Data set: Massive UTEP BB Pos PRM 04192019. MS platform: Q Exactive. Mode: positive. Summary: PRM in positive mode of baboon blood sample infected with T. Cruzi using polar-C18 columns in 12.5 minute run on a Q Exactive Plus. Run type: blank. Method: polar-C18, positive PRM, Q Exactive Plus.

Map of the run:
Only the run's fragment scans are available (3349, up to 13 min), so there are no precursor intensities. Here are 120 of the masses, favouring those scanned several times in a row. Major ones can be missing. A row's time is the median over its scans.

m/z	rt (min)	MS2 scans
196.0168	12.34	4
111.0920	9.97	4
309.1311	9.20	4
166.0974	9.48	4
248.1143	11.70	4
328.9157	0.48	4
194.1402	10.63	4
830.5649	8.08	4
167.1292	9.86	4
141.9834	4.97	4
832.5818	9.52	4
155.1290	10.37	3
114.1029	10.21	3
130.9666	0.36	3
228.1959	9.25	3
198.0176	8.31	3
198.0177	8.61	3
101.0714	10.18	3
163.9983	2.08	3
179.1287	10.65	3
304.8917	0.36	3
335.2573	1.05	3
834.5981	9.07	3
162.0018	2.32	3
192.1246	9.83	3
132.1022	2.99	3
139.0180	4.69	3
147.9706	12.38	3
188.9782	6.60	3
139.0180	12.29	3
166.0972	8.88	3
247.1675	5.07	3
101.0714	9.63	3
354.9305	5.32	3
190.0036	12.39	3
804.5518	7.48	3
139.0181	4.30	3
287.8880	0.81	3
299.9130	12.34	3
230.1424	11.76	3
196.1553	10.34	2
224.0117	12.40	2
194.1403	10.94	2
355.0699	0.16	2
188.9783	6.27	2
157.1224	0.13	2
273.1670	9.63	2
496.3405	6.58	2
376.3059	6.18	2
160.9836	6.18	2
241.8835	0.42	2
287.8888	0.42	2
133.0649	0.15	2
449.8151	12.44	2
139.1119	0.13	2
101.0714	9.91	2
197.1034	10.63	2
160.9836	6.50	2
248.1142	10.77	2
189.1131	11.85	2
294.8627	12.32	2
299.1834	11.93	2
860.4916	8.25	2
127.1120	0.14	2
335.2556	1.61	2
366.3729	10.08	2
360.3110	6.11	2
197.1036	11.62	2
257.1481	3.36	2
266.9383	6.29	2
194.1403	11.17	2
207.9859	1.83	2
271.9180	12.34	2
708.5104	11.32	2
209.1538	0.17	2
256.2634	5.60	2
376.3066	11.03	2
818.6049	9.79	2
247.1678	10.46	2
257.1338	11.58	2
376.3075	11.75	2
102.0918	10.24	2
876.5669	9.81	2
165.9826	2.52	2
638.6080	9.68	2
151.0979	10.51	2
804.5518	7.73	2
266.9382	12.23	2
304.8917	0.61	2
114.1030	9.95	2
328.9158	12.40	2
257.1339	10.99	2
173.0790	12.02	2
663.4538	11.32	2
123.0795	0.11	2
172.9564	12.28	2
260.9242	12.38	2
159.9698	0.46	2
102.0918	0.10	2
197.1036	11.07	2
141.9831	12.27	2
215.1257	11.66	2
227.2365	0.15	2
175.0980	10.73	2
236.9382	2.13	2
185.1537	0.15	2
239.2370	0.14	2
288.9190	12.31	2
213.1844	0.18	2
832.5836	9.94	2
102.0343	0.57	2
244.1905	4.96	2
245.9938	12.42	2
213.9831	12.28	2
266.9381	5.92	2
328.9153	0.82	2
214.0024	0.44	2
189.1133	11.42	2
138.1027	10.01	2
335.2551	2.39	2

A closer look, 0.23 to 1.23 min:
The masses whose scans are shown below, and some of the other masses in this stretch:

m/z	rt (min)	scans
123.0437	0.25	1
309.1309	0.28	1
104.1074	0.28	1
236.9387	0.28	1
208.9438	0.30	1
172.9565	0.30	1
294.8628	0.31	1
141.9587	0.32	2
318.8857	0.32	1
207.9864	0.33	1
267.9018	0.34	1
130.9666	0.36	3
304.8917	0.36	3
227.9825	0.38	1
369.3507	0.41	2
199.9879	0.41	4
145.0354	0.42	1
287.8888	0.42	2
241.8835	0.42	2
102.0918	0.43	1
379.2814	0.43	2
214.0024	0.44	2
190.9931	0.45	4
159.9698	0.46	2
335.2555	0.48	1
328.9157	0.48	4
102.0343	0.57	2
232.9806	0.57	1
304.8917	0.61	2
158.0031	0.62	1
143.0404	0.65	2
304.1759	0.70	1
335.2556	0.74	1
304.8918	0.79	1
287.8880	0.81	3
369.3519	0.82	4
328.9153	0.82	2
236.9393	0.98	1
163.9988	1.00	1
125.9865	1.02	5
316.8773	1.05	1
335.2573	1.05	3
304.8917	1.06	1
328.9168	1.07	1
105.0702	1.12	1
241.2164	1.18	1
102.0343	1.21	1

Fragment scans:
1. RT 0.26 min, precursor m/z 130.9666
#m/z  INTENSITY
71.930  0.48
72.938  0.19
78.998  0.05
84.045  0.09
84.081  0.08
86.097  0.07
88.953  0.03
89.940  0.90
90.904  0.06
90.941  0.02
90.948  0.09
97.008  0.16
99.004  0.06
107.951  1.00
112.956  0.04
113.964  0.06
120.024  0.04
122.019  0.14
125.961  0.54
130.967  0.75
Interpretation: Reads as inorganic or metal-containing ion. Estimated probability 0.80.

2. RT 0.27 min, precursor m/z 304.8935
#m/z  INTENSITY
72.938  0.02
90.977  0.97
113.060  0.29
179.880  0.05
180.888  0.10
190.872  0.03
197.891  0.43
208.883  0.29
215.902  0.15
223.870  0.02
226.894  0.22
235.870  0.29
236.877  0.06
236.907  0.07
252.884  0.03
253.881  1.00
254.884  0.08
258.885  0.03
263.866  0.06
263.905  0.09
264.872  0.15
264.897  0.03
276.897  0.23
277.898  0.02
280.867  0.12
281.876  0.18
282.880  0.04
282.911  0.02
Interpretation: Reads as inorganic or metal-containing ion. Estimated probability 0.80.

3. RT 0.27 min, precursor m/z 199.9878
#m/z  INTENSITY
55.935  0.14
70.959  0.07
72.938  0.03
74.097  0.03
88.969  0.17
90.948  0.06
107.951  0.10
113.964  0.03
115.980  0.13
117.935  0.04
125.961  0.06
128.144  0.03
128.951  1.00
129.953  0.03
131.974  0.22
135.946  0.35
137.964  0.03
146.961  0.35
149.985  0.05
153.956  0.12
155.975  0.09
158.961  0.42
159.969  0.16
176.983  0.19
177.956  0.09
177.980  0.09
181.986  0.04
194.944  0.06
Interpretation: Reads as inorganic or metal-containing ion. Estimated probability 0.80.

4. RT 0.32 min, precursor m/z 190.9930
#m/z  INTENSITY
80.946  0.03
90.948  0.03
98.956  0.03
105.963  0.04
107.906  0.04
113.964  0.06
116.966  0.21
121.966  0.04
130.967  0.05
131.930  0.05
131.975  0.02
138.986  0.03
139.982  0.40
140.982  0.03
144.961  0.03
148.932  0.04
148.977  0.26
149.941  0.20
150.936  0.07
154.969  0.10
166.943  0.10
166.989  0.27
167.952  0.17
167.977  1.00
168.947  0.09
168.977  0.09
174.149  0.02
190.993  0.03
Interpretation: Reads as inorganic or metal-containing ion. Estimated probability 0.80.

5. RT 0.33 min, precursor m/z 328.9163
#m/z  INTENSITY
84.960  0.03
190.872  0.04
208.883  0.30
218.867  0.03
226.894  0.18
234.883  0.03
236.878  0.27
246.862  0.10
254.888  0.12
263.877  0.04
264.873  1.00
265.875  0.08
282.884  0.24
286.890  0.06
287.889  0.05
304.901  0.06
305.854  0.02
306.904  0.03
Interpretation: Reads as inorganic or metal-containing ion. Estimated probability 0.80.

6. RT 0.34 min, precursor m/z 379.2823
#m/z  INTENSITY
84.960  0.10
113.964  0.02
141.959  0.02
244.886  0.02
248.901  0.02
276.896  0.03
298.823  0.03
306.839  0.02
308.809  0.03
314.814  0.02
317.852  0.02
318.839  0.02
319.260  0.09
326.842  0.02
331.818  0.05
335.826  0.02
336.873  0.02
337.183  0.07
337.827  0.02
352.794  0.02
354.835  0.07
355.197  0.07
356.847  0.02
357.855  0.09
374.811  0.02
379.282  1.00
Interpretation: The ion is C21H40NaO4+. This ion alone may not settle the call.

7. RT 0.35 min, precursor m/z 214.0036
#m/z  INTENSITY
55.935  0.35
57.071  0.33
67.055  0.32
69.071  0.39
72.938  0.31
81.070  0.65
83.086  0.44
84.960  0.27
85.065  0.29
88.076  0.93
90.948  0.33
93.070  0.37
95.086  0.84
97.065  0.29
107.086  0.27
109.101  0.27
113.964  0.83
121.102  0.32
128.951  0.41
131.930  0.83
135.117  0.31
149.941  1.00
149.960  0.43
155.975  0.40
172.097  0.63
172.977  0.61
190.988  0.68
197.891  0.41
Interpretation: Likely iron adduct ion: FeC6H10N2O3+. A better scan would help confirm this. Estimated probability 0.87.

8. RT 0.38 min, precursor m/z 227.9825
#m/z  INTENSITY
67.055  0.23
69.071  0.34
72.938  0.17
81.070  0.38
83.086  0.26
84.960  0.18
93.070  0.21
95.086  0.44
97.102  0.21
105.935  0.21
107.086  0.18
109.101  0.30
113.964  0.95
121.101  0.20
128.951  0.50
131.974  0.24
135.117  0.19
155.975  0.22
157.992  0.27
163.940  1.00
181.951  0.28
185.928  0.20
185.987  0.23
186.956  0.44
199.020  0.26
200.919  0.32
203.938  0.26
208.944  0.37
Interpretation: Reads as inorganic or metal-containing ion. A better scan would help confirm this. Estimated probability 0.78.

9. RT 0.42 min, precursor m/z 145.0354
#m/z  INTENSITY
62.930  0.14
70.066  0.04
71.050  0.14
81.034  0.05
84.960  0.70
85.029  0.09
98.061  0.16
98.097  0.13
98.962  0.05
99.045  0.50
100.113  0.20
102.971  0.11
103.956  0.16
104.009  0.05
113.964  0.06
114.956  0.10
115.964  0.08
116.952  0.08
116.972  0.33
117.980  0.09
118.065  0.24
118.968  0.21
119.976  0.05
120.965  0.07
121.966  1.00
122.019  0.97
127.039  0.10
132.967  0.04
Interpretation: No annotation.

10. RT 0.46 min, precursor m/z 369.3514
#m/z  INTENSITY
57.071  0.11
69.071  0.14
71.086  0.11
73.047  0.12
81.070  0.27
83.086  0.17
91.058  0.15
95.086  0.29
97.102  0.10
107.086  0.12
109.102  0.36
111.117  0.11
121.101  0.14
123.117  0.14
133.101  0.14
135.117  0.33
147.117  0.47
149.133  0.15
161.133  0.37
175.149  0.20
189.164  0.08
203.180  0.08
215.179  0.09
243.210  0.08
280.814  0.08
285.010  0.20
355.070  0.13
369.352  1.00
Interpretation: The ion is C27H45+. Estimated probability 1.00.
Ranked candidates:
18% Cholestan-3-One, CC(C)CCCC(C)C1CCC2C3CCC4CC(=O)CCC4(C)C3CCC12C as [M+H-H2O]+
7% 5-beta-cholestan-3-beta,6-beta-diol, CC(C)CCCC(C)C1CCC2C3CC(O)C4CC(O)CCC4(C)C3CCC12C as [M+H-2H2O]+
6% 5beta-cholestane-3alpha,7alpha-diol, CC(C)CCCC(C)C1CCC2C3C(O)CC4CC(O)CCC4(C)C3CCC12C as [M+H-2H2O]+
6% 5alpha-Hydroxycholesterol, CC(C)CCCC(C)C1CCC2C3CCC4(O)CC(O)CCC4(C)C3CCC12C as [M+H-2H2O]+
5% CC(C)CCCC(C)C1CCC2C3CCC4CC(O)CC(O)C4(C)C3CCC12C as [M+H-2H2O]+
58% something else
Peaks:
369.352 C27H45+ (precursor)
243.210 C18H27+ (loss of C9H18)
215.179 C16H23+ (loss of C11H22)
203.180 C15H23+ (loss of C12H22)
189.164 C14H21+ (loss of C13H24)
175.149 C13H19+ (loss of C14H26)
161.133 C12H17+
149.133 C11H17+
147.117 C11H15+
135.117 C10H15+
133.101 C10H13+
123.117 C9H15+
121.101 C9H13+
111.117 C8H15+
109.102 C8H13+
107.086 C8H11+
97.102 C7H13+
95.086 C7H11+
83.086 C6H11+
81.070 C6H9+
71.086 C5H11+
69.071 C5H9+
57.071 C4H9+

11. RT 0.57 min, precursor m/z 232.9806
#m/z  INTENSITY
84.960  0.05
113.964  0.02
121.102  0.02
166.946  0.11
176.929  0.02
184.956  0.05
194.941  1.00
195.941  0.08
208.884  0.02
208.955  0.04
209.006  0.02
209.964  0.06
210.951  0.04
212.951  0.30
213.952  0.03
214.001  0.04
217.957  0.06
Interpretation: Reads as inorganic or metal-containing ion. Estimated probability 0.80.

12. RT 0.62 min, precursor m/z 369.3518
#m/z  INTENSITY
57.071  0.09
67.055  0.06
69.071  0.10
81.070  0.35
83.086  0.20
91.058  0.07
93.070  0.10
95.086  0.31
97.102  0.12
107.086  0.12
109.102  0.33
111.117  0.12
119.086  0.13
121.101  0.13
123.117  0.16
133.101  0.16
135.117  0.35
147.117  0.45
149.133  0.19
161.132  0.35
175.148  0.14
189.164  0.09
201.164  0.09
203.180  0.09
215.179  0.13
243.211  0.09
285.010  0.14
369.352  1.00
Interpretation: The ion is C27H45+. Estimated probability 1.00. Class: Steroids and steroid derivatives.
Peaks:
369.352 C27H45+ (precursor)
243.211 C18H27+ (loss of C9H18)
203.180 C15H23+ (loss of C12H22)
201.164 C15H21+ (loss of C12H24)
189.164 C14H21+ (loss of C13H24)
175.148 C13H19+ (loss of C14H26)
161.132 C12H17+
149.133 C11H17+
147.117 C11H15+
135.117 C10H15+
133.101 C10H13+
123.117 C9H15+
121.101 C9H13+
119.086 C9H11+
111.117 C8H15+
109.102 C8H13+
107.086 C8H11+
97.102 C7H13+
95.086 C7H11+
93.070 C7H9+
83.086 C6H11+
81.070 C6H9+
69.071 C5H9+
67.055 C5H7+
57.071 C4H9+

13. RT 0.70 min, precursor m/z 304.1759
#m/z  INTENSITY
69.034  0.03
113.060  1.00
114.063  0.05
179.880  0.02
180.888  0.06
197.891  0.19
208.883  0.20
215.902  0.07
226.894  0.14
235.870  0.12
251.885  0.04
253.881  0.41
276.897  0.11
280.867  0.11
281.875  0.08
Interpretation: Tentatively C=C(C)C(=O)OCCOCCOCCOC(=O)C(=C)C (C14H22O6, [M+NH4]+). Much of the strong signal is not assigned to this ion.

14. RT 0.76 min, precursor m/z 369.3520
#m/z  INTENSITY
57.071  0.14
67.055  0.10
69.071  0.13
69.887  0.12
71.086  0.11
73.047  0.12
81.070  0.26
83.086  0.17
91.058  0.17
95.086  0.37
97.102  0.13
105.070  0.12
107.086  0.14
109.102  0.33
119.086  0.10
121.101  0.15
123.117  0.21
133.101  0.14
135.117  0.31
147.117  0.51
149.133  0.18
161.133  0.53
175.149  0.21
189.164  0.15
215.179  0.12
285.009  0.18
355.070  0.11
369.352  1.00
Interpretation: The ion is C27H45+. Estimated probability 1.00. Class: Steroids and steroid derivatives.
Ranked candidates:
18% Cholestan-3-One, CC(C)CCCC(C)C1CCC2C3CCC4CC(=O)CCC4(C)C3CCC12C as [M+H-H2O]+
7% 5-beta-cholestan-3-beta,6-beta-diol, CC(C)CCCC(C)C1CCC2C3CC(O)C4CC(O)CCC4(C)C3CCC12C as [M+H-2H2O]+
6% 5beta-cholestane-3alpha,7alpha-diol, CC(C)CCCC(C)C1CCC2C3C(O)CC4CC(O)CCC4(C)C3CCC12C as [M+H-2H2O]+
6% 5alpha-Hydroxycholesterol, CC(C)CCCC(C)C1CCC2C3CCC4(O)CC(O)CCC4(C)C3CCC12C as [M+H-2H2O]+
5% CC(C)CCCC(C)C1CCC2C3CCC4CC(O)CC(O)C4(C)C3CCC12C as [M+H-2H2O]+
58% something else
Peaks:
369.352 C27H45+ (precursor)
215.179 C16H23+ (loss of C11H22)
189.164 C14H21+ (loss of C13H24)
175.149 C13H19+ (loss of C14H26)
161.133 C12H17+
149.133 C11H17+
147.117 C11H15+
135.117 C10H15+
133.101 C10H13+
123.117 C9H15+
121.101 C9H13+
119.086 C9H11+
109.102 C8H13+
107.086 C8H11+
105.070 C8H9+
97.102 C7H13+
95.086 C7H11+
83.086 C6H11+
81.070 C6H9+
71.086 C5H11+
69.071 C5H9+
67.055 C5H7+
57.071 C4H9+

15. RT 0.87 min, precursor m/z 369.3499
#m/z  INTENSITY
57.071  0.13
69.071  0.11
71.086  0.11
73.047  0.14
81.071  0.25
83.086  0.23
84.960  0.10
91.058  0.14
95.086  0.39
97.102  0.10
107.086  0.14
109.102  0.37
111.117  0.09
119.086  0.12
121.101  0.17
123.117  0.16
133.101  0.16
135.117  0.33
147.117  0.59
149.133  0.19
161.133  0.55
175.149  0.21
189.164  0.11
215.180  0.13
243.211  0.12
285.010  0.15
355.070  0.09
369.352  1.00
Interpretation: The ion is C27H45+. Estimated probability 1.00.
Peaks:
369.352 C27H45+ (precursor)
243.211 C18H27+ (loss of C9H18)
215.180 C16H23+ (loss of C11H22)
189.164 C14H21+ (loss of C13H24)
175.149 C13H19+ (loss of C14H26)
161.133 C12H17+
149.133 C11H17+
147.117 C11H15+
135.117 C10H15+
133.101 C10H13+
123.117 C9H15+
121.101 C9H13+
119.086 C9H11+
111.117 C8H15+
109.102 C8H13+
107.086 C8H11+
97.102 C7H13+
95.086 C7H11+
83.086 C6H11+
81.071 C6H9+
71.086 C5H11+
69.071 C5H9+
57.071 C4H9+

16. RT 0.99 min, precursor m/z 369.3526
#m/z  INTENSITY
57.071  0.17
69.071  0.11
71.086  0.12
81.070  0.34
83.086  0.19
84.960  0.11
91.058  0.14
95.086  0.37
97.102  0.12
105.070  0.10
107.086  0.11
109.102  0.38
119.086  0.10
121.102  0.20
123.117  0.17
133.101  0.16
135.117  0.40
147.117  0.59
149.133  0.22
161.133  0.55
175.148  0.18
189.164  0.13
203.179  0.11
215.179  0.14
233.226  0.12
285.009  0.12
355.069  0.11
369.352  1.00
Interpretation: The ion is C27H45+. Estimated probability 1.00. Class: Steroids and steroid derivatives.
Peaks:
369.352 C27H45+ (precursor)
215.179 C16H23+ (loss of C11H22)
203.179 C15H23+ (loss of C12H22)
189.164 C14H21+ (loss of C13H24)
175.148 C13H19+ (loss of C14H26)
161.133 C12H17+
149.133 C11H17+
147.117 C11H15+
135.117 C10H15+
133.101 C10H13+
123.117 C9H15+
121.102 C9H13+
119.086 C9H11+
109.102 C8H13+
107.086 C8H11+
105.070 C8H9+
97.102 C7H13+
95.086 C7H11+
83.086 C6H11+
81.070 C6H9+
71.086 C5H11+
69.071 C5H9+
57.071 C4H9+

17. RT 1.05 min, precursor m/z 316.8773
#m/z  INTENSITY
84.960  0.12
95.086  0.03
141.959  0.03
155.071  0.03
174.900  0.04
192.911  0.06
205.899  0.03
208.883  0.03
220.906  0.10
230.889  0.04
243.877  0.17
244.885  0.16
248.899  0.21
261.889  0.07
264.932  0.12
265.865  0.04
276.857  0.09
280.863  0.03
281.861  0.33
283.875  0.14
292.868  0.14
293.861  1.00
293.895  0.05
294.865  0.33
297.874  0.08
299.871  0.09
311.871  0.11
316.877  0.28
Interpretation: Reads as inorganic or metal-containing ion. Estimated probability 0.80.

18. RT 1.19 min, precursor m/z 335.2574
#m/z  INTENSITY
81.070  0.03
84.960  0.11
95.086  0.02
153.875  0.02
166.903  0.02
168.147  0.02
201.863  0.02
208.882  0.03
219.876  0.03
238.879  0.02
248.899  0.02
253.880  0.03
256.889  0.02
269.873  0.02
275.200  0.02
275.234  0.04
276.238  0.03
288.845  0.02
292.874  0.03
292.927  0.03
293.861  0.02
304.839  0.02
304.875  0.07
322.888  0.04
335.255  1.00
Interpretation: Small ions: 95.086 C7H11+, 81.070 C6H9+.

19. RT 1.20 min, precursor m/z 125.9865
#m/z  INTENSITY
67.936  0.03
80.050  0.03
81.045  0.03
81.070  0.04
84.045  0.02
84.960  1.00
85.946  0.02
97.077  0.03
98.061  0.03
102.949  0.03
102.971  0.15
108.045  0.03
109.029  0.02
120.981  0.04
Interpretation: Likely calcium adduct ion: CaC3H4NO2+. Estimated probability 0.65.

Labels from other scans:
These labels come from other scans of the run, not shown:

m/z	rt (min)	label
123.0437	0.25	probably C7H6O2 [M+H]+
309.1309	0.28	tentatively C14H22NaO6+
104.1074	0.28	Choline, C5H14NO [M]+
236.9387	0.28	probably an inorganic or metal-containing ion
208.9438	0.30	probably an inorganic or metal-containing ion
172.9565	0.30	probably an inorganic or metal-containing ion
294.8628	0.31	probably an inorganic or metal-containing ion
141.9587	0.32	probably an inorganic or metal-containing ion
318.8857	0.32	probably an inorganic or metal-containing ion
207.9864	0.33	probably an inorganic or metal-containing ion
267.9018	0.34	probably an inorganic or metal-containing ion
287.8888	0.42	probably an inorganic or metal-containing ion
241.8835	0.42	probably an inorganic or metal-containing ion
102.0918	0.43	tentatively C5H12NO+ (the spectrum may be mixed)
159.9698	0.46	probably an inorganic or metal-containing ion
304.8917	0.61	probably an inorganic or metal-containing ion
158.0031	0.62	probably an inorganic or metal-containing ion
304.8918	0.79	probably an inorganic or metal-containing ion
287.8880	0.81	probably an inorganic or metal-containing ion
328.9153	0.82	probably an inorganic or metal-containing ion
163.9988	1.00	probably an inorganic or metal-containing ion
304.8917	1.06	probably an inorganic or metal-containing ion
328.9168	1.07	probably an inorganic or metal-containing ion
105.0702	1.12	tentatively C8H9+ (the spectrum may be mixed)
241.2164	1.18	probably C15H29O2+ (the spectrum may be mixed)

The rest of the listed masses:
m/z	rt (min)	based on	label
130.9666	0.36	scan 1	probably an inorganic or metal-containing ion
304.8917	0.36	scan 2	probably an inorganic or metal-containing ion
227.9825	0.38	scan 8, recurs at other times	probably an inorganic or metal-containing ion (perhaps background, or a peak's tail)
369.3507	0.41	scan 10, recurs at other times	C27H45+ (perhaps background, or a peak's tail)
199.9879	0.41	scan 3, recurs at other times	probably an inorganic or metal-containing ion (perhaps background, or a peak's tail)
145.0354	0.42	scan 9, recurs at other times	no label (perhaps background, or a peak's tail)
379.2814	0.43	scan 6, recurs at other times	probably C21H40NaO4+ (perhaps background, or a peak's tail)
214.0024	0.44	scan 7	probably an iron adduct ion
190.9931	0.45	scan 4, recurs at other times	probably an inorganic or metal-containing ion (perhaps background, or a peak's tail)
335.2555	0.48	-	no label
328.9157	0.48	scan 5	probably an inorganic or metal-containing ion
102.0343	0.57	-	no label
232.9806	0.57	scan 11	probably an inorganic or metal-containing ion
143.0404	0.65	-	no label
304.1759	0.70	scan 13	tentatively C=C(C)C(=O)OCCOCCOCCOC(=O)C(=C)C, C14H22O6 [M+NH4]+ (the spectrum may be mixed), usually a lab contaminant
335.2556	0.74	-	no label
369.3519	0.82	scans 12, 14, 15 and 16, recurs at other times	C27H45+ (perhaps background, or a peak's tail)
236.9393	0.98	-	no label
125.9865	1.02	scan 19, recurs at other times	probably a calcium adduct ion (perhaps background, or a peak's tail)
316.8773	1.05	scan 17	probably an inorganic or metal-containing ion
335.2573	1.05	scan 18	no label
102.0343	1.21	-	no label